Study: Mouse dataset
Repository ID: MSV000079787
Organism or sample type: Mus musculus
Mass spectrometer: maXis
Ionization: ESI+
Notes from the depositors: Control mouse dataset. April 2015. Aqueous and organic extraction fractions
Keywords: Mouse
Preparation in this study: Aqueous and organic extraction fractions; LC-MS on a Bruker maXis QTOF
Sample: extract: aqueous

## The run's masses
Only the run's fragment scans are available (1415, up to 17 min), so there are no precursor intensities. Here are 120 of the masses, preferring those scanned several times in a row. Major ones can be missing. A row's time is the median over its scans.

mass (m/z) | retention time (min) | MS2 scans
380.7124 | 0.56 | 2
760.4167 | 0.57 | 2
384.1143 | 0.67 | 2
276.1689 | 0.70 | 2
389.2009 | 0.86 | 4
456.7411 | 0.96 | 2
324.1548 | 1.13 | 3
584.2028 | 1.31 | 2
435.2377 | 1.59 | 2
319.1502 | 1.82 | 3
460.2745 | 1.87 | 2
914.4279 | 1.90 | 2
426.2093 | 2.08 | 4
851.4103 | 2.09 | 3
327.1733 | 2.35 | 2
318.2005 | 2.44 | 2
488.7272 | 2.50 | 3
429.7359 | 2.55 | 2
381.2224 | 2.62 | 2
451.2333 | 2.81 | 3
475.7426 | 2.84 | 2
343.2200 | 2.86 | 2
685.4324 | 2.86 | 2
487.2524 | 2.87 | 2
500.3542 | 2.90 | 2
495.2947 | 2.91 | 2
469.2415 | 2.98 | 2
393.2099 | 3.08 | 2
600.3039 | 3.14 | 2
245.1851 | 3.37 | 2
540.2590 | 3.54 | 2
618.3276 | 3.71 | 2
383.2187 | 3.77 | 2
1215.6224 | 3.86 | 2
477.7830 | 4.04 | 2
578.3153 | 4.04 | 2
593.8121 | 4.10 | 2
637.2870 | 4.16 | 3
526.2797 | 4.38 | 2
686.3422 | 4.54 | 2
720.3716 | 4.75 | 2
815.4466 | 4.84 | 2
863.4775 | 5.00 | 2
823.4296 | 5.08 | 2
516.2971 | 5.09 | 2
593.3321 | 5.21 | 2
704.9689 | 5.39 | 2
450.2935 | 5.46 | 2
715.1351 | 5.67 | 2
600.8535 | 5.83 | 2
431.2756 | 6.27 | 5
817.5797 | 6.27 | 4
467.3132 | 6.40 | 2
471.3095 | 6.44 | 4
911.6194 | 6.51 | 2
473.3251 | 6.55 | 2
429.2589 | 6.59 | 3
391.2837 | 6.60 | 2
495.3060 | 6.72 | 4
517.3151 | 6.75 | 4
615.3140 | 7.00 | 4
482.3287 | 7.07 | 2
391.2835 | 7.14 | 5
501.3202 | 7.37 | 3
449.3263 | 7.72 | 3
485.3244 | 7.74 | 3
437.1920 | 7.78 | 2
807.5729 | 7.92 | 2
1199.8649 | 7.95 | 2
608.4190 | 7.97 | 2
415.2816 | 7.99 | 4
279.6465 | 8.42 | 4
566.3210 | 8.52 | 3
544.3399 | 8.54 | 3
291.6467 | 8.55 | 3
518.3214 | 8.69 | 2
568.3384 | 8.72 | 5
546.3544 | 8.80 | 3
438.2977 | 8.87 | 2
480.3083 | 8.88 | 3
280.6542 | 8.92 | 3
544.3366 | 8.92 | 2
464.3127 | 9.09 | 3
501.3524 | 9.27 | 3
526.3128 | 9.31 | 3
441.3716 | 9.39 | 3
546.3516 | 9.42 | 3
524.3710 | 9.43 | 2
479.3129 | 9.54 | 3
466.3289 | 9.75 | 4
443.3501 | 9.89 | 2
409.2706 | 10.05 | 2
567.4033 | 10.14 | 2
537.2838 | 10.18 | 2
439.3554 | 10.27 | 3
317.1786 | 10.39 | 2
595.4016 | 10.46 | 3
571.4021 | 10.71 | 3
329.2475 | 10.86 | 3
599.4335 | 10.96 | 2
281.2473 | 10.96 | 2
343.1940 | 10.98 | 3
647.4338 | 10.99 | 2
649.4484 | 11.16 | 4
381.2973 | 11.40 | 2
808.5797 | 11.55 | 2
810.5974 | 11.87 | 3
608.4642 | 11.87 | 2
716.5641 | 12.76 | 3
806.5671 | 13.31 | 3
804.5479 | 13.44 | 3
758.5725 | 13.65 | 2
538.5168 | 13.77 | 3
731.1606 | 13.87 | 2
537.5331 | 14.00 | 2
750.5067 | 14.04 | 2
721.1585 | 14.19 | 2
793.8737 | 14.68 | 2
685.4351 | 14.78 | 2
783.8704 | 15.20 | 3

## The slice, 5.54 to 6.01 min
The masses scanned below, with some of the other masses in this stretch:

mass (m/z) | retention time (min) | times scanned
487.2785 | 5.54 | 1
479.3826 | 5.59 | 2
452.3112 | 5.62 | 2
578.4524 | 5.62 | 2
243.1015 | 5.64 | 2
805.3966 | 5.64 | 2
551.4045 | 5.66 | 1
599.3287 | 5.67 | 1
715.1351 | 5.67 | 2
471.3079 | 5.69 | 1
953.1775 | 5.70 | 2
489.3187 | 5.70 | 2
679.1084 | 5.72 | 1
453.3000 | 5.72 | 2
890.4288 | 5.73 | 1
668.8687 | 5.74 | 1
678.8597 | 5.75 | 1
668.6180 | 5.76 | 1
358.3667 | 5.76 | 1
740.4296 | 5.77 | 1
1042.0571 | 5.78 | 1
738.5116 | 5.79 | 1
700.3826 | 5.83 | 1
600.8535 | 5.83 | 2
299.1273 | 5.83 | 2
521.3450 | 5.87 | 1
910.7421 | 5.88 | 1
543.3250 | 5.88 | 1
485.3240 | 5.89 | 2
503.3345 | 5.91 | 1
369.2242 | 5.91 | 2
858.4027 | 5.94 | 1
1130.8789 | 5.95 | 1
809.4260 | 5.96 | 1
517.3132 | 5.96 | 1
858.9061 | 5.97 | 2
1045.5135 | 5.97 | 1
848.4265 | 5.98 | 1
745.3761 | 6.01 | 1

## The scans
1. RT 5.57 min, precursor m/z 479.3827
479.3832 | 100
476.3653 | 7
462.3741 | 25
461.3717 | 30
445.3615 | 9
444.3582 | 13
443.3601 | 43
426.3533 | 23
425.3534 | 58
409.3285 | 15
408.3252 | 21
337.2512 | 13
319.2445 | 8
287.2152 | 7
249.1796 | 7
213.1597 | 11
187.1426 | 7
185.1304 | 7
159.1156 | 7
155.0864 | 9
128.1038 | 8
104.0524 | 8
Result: [M+H]+ of C28H50N2O4; probably Putrescine-CA, CC(CCC(=O)NCCCCN)C1CCC2C3C(O)CC4CC(O)CCC4(C)C3CC(O)C12C or a near isomer. Confidence 0.84. Likely class: Steroids and steroid derivatives.
Peaks: 159.1156 C12H15+; 185.1304 C14H17+; 187.1426 C9H19N2O2+; 213.1597 C11H21N2O2+; 249.1796 C11H25N2O4+; 408.3252 C28H42NO+; 409.3285 C25H45O4+ (loss of C3H6N2); 425.3534 C28H45N2O+ (loss of 3 H2O); 426.3533 C25H48NO4+ (loss of C3H3N); 443.3601 C28H47N2O2+ (loss of 2 H2O); 461.3717 C28H49N2O3+ (loss of H2O); 479.3832 C28H51N2O4+ precursor
Candidates for C28H50N2O4 [M+H]+, with the chance of each: Putrescine-CA, CC(CCC(=O)NCCCCN)C1CCC2C3C(O)CC4CC(O)CCC4(C)C3CC(O)C12C, p=0.46; CC(CCC(=O)NCCCCN)C1CCC2C3C(O)C(O)C4CC(O)CCC4(C)C3CCC12C (in silico), p=0.03; other, p=0.51

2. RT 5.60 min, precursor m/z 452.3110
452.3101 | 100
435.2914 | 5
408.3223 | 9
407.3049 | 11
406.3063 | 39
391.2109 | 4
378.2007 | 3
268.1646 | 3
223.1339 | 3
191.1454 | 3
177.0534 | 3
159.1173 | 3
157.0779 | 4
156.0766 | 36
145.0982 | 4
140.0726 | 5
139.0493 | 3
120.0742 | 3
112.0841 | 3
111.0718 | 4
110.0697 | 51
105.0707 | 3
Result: Ion C24H42N3O5+, likely [M+H]+ of C24H41N3O5; structure open. Confidence 0.90. Likely class: Carboxylic acids and derivatives.
Peaks: 110.0697 C5H8N3+; 139.0493 C6H7N2O2+; 156.0766 C6H10N3O2+; 177.0534 C10H9O3+; 268.1646 C13H22N3O3+; 406.3063 C23H40N3O3+ (loss of CH2O2); 408.3223 C23H42N3O3+ (loss of CO2); 452.3101 C24H42N3O5+ precursor
Candidates for C24H41N3O5 [M+H]+, with the chance of each: O=C(O)CCCCCCCCCCCCCCCCC(=O)NC(Cc1cnc[nH]1)C(=O)O (in silico), p=0.12; O=C(CCCCCCCC1OC1CCCCCCCCO)NC(Cc1cnc[nH]1)C(=O)O (in silico), p=0.04; other, p=0.84

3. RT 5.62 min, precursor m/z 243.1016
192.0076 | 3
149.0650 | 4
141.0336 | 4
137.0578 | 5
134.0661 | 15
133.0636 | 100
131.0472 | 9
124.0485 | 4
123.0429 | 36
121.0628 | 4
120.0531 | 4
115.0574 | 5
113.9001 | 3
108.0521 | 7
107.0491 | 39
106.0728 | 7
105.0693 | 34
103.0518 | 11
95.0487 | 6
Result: Tentatively Equol, Oc1ccc(C2COc3cc(O)ccc3C2)cc1 (C15H14O3, [M+H]+). This scan alone may not settle the call. Confidence 0.52.
Peaks: 95.0487 C6H7O+; 105.0693 C8H9+; 107.0491 C7H7O+; 123.0429 C7H7O2+; 133.0636 C9H9O+
Candidates for C15H14O3 [M+H]+, with the chance of each: Equol, Oc1ccc(C2COc3cc(O)ccc3C2)cc1, p=0.52; 3-(3-hydroxyphenyl)-3,4-dihydro-2H-1-benzopyran-7-ol, Oc1cccc(C2COc3cc(O)ccc3C2)c1, p=0.07; other, p=0.41

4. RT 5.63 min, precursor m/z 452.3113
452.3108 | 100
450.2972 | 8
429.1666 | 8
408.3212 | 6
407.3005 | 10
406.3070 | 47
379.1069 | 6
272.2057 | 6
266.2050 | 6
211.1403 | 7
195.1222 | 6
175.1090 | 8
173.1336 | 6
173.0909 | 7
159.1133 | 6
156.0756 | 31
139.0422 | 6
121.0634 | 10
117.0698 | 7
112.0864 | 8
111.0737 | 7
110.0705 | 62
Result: Ion C24H42N3O5+, likely [M+H]+ of C24H41N3O5; structure open. Confidence 0.78.
Peaks: 110.0705 C5H8N3+; 112.0864 C5H10N3+; 117.0698 C9H9+; 121.0634 C8H9O+; 156.0756 C6H10N3O2+; 173.0909 C7H13N2O3+; 175.1090 C10H13N3+•; 195.1222 C8H19O5+; 266.2050 C11H28N3O4+; 406.3070 C23H40N3O3+ (loss of CH2O2); 408.3212 C23H42N3O3+ (loss of CO2); 452.3108 C24H42N3O5+ precursor
Candidates for C24H41N3O5 [M+H]+, with the chance of each: O=C(O)CCCCCCCCCCCCCCCCC(=O)NC(Cc1cnc[nH]1)C(=O)O (in silico), p=0.12; other, p=0.88

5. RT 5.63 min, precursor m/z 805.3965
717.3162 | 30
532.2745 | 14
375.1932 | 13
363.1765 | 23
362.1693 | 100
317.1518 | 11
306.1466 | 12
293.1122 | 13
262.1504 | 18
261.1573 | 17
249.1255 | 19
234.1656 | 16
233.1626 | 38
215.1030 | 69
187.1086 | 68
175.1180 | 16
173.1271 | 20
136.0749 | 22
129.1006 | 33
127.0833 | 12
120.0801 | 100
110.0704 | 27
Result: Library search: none. No confident formula. Fragments with one fitting formula: 110.0704 C5H8N3+.

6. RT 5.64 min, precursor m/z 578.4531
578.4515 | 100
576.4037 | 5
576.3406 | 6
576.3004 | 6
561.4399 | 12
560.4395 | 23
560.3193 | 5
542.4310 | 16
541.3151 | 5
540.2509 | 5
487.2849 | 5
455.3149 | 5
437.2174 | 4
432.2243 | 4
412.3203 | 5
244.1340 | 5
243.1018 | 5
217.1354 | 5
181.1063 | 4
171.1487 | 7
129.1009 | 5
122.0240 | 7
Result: Composition C33H60N3O5+; not identified further. This scan alone may not settle the call.

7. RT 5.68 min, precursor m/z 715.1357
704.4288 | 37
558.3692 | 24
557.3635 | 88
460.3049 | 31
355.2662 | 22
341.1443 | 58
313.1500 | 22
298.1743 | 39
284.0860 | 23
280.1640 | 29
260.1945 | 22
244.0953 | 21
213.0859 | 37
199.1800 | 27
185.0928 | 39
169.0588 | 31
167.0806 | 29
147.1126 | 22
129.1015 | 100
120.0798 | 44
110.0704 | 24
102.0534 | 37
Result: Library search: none. No confident formula. Fragments with one fitting formula: 110.0704 C5H8N3+.

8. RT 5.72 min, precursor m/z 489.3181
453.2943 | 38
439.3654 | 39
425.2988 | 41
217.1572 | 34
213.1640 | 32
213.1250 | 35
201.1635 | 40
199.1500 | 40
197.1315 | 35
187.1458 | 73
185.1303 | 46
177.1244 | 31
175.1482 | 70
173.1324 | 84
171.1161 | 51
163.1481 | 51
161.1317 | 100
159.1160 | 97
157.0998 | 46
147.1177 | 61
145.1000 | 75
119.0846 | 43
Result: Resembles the [M+H]+ spectrum of Bridgesigenin A (CC1(CO)CC2C3=CCC4C5(C)CCC(O)C(C)(C)C5CCC4(C)C3(C)C3CC2(CC1O)C(=O)O3, m/z 487.3418); the precursor differs by +O -CH2. Formula C29H44O6, [M+H]+. The scaffold is a hypothesis.
Peaks: 119.0846 C9H11+; 145.1000 C11H13+; 157.0998 C12H13+; 159.1160 C12H15+; 161.1317 C12H17+; 163.1481 C12H19+; 171.1161 C13H15+; 173.1324 C13H17+; 175.1482 C13H19+; 197.1315 C15H17+; 201.1635 C15H21+; 213.1640 C16H21+; 217.1572 C15H21O+

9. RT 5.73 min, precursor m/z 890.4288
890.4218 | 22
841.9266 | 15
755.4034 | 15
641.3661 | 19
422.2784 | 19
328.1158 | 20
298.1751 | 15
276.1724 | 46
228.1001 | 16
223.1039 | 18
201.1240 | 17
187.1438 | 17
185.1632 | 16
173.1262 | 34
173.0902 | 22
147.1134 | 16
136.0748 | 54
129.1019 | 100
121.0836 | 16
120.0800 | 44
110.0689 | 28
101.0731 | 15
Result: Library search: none. No confident formula.

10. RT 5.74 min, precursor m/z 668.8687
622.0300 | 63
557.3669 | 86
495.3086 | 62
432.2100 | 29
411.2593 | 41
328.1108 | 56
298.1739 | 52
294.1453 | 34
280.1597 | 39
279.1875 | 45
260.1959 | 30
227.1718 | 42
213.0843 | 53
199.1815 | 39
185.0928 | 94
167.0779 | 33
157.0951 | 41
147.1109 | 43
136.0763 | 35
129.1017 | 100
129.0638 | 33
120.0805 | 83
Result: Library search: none. No confident formula.

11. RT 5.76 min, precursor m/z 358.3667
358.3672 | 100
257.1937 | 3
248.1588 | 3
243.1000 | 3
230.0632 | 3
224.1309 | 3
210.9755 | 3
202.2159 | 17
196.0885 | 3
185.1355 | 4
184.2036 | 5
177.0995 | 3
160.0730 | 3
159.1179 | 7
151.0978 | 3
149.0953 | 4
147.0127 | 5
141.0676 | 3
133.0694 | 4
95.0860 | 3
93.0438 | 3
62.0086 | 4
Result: Best ion formula, uncertain: C22H48NO2+.

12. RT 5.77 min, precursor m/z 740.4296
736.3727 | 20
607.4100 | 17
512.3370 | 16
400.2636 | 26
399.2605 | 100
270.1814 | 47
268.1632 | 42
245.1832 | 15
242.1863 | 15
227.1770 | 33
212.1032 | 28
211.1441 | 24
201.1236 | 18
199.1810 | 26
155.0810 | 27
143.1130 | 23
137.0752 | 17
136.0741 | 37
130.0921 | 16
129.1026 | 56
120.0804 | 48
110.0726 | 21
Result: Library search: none. No confident formula.

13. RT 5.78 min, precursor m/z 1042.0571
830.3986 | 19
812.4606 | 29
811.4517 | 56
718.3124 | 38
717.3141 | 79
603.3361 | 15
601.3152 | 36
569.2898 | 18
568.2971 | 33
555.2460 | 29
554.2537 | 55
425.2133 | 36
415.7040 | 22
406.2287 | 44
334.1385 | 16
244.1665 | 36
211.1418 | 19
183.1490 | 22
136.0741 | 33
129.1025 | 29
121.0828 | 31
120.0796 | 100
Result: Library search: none. No confident formula.

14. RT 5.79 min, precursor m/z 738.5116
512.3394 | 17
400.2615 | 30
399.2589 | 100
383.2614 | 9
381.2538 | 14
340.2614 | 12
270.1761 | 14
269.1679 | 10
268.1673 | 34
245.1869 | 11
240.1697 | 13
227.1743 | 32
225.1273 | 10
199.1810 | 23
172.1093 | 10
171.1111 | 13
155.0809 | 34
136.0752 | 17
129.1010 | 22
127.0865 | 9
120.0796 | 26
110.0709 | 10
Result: Ion C37H68N7O8+, likely [M+H]+ of C37H67N7O8; structure open. Confidence 0.80.
Peaks: 110.0709 C5H8N3+; 127.0865 C6H11N2O+; 136.0752 C8H10NO+; 155.0809 C7H11N2O2+; 171.1111 C8H15N2O2+; 225.1273 C16H17O+; 227.1743 C12H23N2O2+; 240.1697 C12H22N3O2+; 245.1869 C15H23N3+•; 270.1761 C8H24N5O5+; 340.2614 C23H34NO+; 399.2589 C19H35N4O5+

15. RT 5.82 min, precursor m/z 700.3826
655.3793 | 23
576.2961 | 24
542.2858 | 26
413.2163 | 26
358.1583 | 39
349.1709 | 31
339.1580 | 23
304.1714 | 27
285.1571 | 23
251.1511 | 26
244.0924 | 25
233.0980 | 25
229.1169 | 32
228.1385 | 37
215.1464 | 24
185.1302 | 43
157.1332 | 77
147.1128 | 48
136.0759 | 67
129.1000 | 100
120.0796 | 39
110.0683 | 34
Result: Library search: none. No confident formula. Fragments with one fitting formula: 157.1332 C8H17N2O+, 136.0759 C8H10NO+.

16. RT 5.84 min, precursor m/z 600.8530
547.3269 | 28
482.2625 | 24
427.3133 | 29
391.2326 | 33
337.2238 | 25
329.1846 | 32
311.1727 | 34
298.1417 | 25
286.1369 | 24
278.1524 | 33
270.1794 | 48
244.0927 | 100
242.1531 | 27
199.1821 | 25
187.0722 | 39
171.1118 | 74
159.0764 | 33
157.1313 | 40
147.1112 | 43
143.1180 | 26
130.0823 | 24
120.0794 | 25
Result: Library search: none. No confident formula. Fragments with one fitting formula: 147.1112 C6H15N2O2+, 143.1180 C7H15N2O+.

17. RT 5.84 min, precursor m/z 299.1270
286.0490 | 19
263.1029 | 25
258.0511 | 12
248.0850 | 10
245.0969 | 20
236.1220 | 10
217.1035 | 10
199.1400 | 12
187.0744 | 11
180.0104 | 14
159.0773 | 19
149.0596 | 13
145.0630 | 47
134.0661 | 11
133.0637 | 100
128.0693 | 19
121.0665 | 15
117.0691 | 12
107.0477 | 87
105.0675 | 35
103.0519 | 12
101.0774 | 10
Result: Composition C18H19O4+; not identified further.

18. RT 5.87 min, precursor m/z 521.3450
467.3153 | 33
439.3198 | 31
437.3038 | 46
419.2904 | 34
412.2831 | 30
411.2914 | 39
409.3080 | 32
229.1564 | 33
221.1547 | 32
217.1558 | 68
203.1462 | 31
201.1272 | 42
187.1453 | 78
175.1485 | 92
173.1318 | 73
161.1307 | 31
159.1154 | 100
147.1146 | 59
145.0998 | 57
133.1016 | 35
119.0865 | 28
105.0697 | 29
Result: Ion C30H49O7+, likely [M+H]+ of C30H48O7; structure open. Confidence 0.92.
Peaks: 105.0697 C8H9+; 133.1016 C10H13+; 145.0998 C11H13+; 159.1154 C12H15+; 161.1307 C12H17+; 173.1318 C13H17+; 175.1485 C13H19+; 201.1272 C14H17O+; 229.1564 C16H21O+; 409.3080 C28H41O2+; 419.2904 C29H39O2+; 437.3038 C29H41O3+; 439.3198 C29H43O3+; 467.3153 C30H43O4+ (loss of 3 H2O)

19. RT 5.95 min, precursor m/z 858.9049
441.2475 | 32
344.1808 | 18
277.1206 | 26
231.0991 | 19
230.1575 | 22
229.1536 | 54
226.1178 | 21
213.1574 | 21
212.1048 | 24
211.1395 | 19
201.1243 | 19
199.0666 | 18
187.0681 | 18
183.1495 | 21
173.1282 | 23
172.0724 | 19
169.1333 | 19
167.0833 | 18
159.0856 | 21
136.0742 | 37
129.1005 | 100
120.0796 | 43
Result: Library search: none. No confident formula. Fragments with one fitting formula: 169.1333 C9H17N2O+.

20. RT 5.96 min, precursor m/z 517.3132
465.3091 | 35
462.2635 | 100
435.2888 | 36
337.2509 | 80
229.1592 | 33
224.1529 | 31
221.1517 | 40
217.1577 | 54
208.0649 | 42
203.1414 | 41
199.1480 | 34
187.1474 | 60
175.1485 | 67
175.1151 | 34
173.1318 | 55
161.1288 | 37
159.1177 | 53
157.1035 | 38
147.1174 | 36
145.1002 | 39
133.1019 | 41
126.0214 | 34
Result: Best ion formula, uncertain: C30H45O7+.

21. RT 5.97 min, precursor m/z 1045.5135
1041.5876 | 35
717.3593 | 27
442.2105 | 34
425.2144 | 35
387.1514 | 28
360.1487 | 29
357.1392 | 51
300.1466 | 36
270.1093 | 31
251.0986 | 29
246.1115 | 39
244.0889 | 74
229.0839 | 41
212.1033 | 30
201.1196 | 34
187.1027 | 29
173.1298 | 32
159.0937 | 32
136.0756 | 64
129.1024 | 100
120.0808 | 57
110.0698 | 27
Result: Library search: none. No confident formula. Fragments with one fitting formula: 136.0756 C8H10NO+.

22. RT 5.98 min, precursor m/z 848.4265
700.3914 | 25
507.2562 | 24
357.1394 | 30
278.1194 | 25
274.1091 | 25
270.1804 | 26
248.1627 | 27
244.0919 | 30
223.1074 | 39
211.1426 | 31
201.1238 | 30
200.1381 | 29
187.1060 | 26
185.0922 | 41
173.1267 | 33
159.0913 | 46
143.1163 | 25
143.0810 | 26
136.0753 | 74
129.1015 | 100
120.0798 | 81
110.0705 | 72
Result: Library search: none. No confident formula.

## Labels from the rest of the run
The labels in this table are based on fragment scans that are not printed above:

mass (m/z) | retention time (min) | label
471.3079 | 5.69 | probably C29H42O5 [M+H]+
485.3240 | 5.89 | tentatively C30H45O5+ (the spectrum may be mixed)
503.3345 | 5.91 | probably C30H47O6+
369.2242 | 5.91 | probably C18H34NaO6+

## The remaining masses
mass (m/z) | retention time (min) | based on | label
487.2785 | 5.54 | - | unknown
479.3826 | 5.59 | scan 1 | likely Putrescine-CA or an isomer, C28H50N2O4 [M+H]+
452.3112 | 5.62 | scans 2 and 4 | probably C24H41N3O5 [M+H]+
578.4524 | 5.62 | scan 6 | probably C33H60N3O5+
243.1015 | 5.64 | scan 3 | tentatively Equol, C15H14O3 [M+H]+
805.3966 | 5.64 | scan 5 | unknown
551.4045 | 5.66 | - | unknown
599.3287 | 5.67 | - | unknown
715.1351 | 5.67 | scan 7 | unknown
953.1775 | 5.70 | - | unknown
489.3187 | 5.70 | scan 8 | probably C29H44O6 [M+H]+
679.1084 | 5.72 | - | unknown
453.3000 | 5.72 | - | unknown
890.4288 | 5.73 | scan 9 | unknown
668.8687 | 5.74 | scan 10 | unknown
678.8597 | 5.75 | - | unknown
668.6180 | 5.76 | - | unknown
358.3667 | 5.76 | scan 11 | tentatively C22H48NO2+
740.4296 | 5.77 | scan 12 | unknown
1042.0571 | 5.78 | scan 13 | unknown
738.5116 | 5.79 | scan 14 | probably C37H67N7O8 [M+H]+
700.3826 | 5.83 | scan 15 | unknown
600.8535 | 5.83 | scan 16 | unknown
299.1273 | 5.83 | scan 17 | probably C18H19O4+
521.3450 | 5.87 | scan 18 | probably C30H48O7 [M+H]+
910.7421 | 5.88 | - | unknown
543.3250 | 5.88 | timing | probably [M+Na]+ of the molecule that gives 521.3450 (C30H48O7)
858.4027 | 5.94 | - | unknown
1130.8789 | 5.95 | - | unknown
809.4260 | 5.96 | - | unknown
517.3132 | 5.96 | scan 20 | tentatively C30H45O7+
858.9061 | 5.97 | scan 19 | unknown
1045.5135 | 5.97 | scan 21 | unknown
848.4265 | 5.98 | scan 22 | unknown
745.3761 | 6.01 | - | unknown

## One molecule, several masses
- At 5.87 min, 2 masses probably come from one molecule, C30H48O7: 521.3450 [M+H]+ and 543.3250 [M+Na]+.